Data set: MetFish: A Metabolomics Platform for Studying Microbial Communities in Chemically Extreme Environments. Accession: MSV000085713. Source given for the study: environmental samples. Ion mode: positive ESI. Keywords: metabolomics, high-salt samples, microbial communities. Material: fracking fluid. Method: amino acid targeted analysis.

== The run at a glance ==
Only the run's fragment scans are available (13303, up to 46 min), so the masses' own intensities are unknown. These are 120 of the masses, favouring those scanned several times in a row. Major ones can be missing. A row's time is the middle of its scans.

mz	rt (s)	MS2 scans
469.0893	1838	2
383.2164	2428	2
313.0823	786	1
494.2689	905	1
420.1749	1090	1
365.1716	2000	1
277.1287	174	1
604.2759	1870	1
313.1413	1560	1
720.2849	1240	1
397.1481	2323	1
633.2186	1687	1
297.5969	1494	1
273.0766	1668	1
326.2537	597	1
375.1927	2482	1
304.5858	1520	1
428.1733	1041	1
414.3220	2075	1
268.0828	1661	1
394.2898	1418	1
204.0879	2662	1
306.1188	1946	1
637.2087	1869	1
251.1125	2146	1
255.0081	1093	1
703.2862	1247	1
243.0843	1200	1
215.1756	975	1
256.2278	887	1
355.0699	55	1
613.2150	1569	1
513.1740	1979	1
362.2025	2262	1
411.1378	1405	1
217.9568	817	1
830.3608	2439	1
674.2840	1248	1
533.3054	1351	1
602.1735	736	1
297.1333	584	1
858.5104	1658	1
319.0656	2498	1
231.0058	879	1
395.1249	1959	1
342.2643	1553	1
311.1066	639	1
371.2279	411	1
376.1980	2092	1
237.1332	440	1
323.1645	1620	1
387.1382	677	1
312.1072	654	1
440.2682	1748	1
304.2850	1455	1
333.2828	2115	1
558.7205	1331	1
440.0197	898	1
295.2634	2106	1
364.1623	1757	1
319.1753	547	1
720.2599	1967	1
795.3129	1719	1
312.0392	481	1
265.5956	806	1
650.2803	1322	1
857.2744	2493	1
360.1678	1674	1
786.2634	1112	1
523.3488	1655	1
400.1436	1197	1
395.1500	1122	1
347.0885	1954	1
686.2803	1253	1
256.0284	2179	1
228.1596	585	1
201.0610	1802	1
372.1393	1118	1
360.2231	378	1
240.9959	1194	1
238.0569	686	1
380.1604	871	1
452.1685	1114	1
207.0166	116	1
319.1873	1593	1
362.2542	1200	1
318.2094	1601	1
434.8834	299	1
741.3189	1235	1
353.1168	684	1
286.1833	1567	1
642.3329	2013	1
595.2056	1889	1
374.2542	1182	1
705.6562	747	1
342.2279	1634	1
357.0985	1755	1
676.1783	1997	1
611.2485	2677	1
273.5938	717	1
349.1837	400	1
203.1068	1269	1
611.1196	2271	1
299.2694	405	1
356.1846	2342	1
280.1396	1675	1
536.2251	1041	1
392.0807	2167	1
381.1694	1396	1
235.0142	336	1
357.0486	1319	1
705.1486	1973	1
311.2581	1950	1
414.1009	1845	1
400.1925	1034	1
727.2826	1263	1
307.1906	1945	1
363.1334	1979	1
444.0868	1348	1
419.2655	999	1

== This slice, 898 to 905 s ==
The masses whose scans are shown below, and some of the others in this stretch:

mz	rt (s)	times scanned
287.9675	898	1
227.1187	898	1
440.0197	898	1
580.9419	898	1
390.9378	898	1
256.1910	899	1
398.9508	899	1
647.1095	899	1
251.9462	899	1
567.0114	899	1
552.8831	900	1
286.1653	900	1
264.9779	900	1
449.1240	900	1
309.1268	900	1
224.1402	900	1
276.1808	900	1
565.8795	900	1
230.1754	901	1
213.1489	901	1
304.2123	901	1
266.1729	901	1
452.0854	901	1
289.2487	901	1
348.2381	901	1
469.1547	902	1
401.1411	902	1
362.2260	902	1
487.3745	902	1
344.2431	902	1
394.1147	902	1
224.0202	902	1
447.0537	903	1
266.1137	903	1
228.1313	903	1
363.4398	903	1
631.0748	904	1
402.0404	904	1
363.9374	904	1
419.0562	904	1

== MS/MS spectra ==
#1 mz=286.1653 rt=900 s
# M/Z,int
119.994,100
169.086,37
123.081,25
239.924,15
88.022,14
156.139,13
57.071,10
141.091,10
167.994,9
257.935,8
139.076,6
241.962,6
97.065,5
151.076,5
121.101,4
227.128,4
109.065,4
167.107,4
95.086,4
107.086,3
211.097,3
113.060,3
Tentative composition C14H24NO5+.
Peaks: 57.071 = C4H9+ | 97.065 = C6H9O+ | 109.065 = C7H9O+ | 119.994 = C2H2NO5+ | 121.101 = C9H13+ | 123.081 = C8H11O+ | 139.076 = C8H11O2+ | 141.091 = C8H13O2+ | 151.076 = C9H11O2+ | 156.139 = C9H18NO+ | 169.086 = C9H13O3+ | 227.128 = C12H19O4+ (loss of C2H5NO)

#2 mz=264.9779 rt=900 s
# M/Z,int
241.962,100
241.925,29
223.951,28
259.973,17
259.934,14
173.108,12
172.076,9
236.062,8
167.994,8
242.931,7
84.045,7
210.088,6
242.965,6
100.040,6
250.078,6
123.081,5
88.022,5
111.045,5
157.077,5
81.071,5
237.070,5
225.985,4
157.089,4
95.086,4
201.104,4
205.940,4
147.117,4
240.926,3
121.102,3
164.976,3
No formula scored well. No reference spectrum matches.

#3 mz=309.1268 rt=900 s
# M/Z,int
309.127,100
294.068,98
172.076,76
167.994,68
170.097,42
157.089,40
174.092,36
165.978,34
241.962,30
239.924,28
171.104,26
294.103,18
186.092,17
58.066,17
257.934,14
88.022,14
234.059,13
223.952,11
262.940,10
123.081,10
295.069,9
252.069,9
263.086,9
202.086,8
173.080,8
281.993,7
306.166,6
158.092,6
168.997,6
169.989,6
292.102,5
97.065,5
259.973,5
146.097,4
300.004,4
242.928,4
Low-mass fragments fit 58.066 C3H8N+. No formula scored well. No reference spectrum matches.

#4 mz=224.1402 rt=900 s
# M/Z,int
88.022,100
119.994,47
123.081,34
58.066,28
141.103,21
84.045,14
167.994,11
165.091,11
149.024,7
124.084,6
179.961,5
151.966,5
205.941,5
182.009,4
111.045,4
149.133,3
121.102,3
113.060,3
Low-mass fragments fit 123.081 C8H11O+, 84.045 C4H6NO+, 58.066 C3H8N+. No formula scored well. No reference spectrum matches.

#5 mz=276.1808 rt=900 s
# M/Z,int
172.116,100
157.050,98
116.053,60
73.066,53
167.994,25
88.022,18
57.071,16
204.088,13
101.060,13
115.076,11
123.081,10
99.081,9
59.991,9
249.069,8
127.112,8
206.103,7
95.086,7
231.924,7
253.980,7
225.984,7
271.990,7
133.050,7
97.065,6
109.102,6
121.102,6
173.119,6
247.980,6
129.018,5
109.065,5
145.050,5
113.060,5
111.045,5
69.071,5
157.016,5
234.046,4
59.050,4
Tentative composition C13H26NO5+. This spectrum alone may not be enough to confirm it.

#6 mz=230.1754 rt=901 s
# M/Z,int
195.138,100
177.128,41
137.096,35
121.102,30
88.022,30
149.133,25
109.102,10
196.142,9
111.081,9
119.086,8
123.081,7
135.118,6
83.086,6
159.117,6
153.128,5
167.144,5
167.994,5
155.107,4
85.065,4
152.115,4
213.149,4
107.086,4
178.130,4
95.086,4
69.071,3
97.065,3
Likely formula C12H20O3 ([M+NH4]+, ion C12H24NO3+). Class: Lactones.
Peaks: 83.086 = C6H11+ | 85.065 = C5H9O+ | 107.086 = C8H11+ | 109.102 = C8H13+ | 111.081 = C7H11O+ | 119.086 = C9H11+ | 121.102 = C9H13+ | 123.081 = C8H11O+ | 135.118 = C10H15+ | 137.096 = C9H13O+ | 149.133 = C11H17+ | 153.128 = C10H17O+ (loss of C2H7NO2) | 155.107 = C9H15O2+ (loss of C3H9NO) | 159.117 = C12H15+ | 167.144 = C11H19O+ (loss of CH5NO2) | 177.128 = C12H17O+ (loss of 2 H2O + NH3) | 195.138 = C12H19O2+ (loss of H2O + NH3) | 213.149 = C12H21O3+ (loss of NH3)

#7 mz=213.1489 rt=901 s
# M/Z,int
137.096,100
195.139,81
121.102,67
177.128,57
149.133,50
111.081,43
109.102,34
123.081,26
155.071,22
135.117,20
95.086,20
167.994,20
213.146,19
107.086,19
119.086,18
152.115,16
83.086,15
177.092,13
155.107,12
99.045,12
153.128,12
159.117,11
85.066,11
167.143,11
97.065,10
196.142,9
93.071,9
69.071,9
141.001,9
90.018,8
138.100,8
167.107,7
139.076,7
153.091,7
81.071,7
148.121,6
Ion formula C12H21O3+; adduct and structure open.
Peaks: 69.071 = C5H9+ | 81.071 = C6H9+ | 83.086 = C6H11+ | 85.066 = C5H9O+ | 93.071 = C7H9+ | 95.086 = C7H11+ | 97.065 = C6H9O+ | 99.045 = C5H7O2+ | 107.086 = C8H11+ | 109.102 = C8H13+ | 111.081 = C7H11O+ | 119.086 = C9H11+ | 121.102 = C9H13+ (loss of C3H8O3) | 123.081 = C8H11O+ (loss of C4H10O2) | 135.117 = C10H15+ (loss of C2H6O3) | 137.096 = C9H13O+ (loss of C3H8O2) | 139.076 = C8H11O2+ (loss of C4H10O) | 149.133 = C11H17+ (loss of CH2O2 + H2O) | 153.091 = C9H13O2+ (loss of C3H8O) | 153.128 = C10H17O+ (loss of C2H4O2) | 155.071 = C8H11O3+ (loss of C4H10) | 155.107 = C9H15O2+ (loss of C3H6O) | 159.117 = C12H15+ (loss of 3 H2O) | 167.107 = C10H15O2+ (loss of C2H6O) | 167.143 = C11H19O+ (loss of CH2O2) | 177.128 = C12H17O+ (loss of 2 H2O) | 195.139 = C12H19O2+ (loss of H2O)

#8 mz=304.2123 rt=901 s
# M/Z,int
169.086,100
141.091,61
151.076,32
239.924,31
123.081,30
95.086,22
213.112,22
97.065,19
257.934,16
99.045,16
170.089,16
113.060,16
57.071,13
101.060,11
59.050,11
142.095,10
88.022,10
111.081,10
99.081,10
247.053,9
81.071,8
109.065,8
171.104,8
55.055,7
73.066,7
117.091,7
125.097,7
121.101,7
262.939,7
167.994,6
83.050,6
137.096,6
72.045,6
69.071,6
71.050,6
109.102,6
Tentative composition C15H30NO5+.
Peaks: 55.055 = C4H7+ | 57.071 = C4H9+ | 59.050 = C3H7O+ | 69.071 = C5H9+ | 71.050 = C4H7O+ | 72.045 = C3H6NO+ | 73.066 = C4H9O+ | 81.071 = C6H9+ | 83.050 = C5H7O+ | 95.086 = C7H11+ | 97.065 = C6H9O+ | 99.045 = C5H7O2+ | 99.081 = C6H11O+ | 101.060 = C5H9O2+ | 109.065 = C7H9O+ | 109.102 = C8H13+ | 111.081 = C7H11O+ | 113.060 = C6H9O2+ | 117.091 = C6H13O2+ | 121.101 = C9H13+ | 123.081 = C8H11O+ | 125.097 = C8H13O+ | 137.096 = C9H13O+ | 141.091 = C8H13O2+ | 151.076 = C9H11O2+

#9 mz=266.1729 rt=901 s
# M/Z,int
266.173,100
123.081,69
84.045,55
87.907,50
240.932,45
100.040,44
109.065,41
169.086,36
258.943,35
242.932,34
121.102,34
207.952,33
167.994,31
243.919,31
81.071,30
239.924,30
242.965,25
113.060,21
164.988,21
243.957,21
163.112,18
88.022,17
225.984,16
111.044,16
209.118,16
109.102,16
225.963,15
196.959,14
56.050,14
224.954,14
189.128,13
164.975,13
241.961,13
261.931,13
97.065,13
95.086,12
Ion formula C13H25NNaO3+; adduct and structure open. This ion alone may not settle the call.

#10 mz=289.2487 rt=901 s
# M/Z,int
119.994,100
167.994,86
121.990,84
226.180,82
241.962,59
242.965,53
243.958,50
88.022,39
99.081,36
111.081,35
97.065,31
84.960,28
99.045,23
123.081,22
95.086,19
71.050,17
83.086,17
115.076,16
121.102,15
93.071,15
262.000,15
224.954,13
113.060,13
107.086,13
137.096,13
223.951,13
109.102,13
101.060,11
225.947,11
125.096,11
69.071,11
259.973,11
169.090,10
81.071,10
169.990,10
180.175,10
Low-mass fragments fit 115.076 C6H11O2+, 101.060 C5H9O2+, 99.081 C6H11O+, 83.086 C6H11+, 81.071 C6H9+, 71.050 C4H7O+, 69.071 C5H9+. No formula scored well. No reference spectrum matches.

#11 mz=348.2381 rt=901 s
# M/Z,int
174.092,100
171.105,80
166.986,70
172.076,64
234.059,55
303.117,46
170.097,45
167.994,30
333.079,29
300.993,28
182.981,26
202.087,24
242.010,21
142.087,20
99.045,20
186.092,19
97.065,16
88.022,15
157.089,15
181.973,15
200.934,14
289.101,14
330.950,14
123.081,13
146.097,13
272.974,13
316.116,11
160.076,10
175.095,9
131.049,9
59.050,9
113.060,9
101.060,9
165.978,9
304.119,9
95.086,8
Low-mass fragments fit 146.097 C10H12N+, 123.081 C8H11O+, 113.060 C6H9O2+, 101.060 C5H9O2+, 99.045 C5H7O2+, 97.065 C6H9O+, 95.086 C7H11+, 59.050 C3H7O+. No formula scored well. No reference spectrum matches.

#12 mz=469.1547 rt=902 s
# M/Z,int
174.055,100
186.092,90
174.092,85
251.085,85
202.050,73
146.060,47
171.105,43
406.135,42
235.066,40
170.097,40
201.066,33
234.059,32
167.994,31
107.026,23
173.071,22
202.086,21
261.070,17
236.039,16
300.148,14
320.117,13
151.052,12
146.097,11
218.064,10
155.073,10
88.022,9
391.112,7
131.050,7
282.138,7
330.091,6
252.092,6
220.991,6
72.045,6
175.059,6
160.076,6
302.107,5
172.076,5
Low-mass fragments fit 146.097 C10H12N+, 72.045 C3H6NO+. Candidate ion formulas, none certain: C23H25N4O5S+, score 0.28. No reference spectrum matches.

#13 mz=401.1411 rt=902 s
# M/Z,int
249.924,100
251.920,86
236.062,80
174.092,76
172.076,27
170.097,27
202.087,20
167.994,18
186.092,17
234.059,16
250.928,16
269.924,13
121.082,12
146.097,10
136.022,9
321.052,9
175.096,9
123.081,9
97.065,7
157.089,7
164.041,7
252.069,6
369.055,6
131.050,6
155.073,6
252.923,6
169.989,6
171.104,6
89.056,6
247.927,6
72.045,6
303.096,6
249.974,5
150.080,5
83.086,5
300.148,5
Low-mass fragments fit 146.097 C10H12N+, 123.081 C8H11O+, 97.065 C6H9O+, 83.086 C6H11+, 72.045 C3H6NO+. No formula scored well. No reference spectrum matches.

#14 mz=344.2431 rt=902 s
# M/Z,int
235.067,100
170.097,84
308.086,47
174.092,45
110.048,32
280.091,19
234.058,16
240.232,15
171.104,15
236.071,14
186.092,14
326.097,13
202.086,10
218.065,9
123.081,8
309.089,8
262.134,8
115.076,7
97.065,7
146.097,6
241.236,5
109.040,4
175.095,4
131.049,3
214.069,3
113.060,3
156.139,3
Low-mass fragments fit 123.081 C8H11O+, 115.076 C6H11O2+, 97.065 C6H9O+. No formula scored well. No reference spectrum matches.

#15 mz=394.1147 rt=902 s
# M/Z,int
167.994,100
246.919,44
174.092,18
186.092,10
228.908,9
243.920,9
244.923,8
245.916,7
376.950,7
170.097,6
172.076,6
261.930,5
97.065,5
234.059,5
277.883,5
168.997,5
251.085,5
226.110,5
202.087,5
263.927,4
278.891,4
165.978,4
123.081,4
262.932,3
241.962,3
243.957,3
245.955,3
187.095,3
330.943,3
Low-mass fragments fit 97.065 C6H9O+. No formula scored well. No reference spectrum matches.

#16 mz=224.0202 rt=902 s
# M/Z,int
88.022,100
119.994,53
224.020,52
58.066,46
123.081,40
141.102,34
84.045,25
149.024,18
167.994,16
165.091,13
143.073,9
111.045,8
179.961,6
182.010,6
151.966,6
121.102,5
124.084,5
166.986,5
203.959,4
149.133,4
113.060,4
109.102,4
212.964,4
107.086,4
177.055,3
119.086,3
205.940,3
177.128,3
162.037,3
[M+H]+ of C10H9NOS2; best candidate, uncertain: 1-(1,3-benzothiazol-2-ylsulfanyl)propan-2-one, CC(=O)CSc1nc2ccccc2s1. A better scan would help confirm this.
Peaks: 84.045 = C4H6NO+ | 88.022 = C3H6NS+ | 119.994 = C3H6NS2+ | 167.994 = C7H6NS2+ (loss of C3H4O) | 182.010 = C8H8NS2+ (loss of C2H2O) | 224.020 = C10H10NOS2+ precursor
Structure candidates for C10H9NOS2 [M+H]+, most likely first: 1-(1,3-benzothiazol-2-ylsulfanyl)propan-2-one, CC(=O)CSc1nc2ccccc2s1 (0.70) | none of these (0.30)

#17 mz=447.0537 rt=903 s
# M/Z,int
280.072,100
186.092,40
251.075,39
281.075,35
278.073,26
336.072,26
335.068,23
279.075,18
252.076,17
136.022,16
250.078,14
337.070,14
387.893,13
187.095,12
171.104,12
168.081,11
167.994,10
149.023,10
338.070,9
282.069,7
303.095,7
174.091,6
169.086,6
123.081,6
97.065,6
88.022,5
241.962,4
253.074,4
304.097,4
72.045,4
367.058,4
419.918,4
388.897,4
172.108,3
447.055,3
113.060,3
Candidate ion formulas, none certain: C16H19N2O9S2+, score 0.64. If right, neutral C16H18N2O9S2, [M+H]+. Under C16H19N2O9S2+: fragment formulas: 338.070 C15H16NO6S+, 336.072 C15H14NO8+, 253.074 C13H17OS2+, 251.075 C13H15O3S+, 241.962 C4H4NO9S+, 186.092 C12H12NO+, 169.086 C9H13O3+, 168.081 C12H10N+, 149.023 C8H5O3+, 136.022 C7H6NS+, 123.081 C8H11O+, 97.065 C6H9O+, 88.022 C3H6NS+, 72.045 C3H6NO+. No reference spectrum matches.

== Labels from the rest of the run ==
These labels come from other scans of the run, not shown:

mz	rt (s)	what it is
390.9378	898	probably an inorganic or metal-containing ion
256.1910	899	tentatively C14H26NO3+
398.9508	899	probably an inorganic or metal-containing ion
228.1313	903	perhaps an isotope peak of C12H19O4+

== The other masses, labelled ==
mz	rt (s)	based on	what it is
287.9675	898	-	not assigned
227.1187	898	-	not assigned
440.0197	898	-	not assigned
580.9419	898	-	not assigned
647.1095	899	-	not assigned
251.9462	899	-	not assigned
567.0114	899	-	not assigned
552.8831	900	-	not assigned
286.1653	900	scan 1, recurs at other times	tentatively C14H24NO5+ (perhaps background, or a peak's tail)
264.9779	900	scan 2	not assigned
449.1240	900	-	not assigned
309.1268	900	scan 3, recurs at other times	not assigned (perhaps background, or a peak's tail)
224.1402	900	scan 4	not assigned
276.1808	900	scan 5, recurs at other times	tentatively C13H26NO5+ (perhaps background, or a peak's tail)
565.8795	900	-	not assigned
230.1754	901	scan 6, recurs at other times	probably C12H20O3 [M+NH4]+ (perhaps background, or a peak's tail)
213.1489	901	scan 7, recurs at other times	C12H21O3+ (perhaps background, or a peak's tail)
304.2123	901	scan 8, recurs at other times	tentatively C15H30NO5+ (perhaps background, or a peak's tail)
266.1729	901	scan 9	probably C13H25NNaO3+
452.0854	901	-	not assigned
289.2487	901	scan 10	not assigned
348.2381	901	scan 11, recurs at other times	not assigned (perhaps background, or a peak's tail)
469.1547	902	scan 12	not assigned
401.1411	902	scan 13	not assigned
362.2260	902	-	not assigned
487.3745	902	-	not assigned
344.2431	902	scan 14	not assigned
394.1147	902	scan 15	not assigned
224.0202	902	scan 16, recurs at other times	tentatively 1-(1,3-benzothiazol-2-ylsulfanyl)propan-2-one, C10H9NOS2 [M+H]+, usually a lab contaminant (perhaps background, or a peak's tail)
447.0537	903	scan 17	not assigned
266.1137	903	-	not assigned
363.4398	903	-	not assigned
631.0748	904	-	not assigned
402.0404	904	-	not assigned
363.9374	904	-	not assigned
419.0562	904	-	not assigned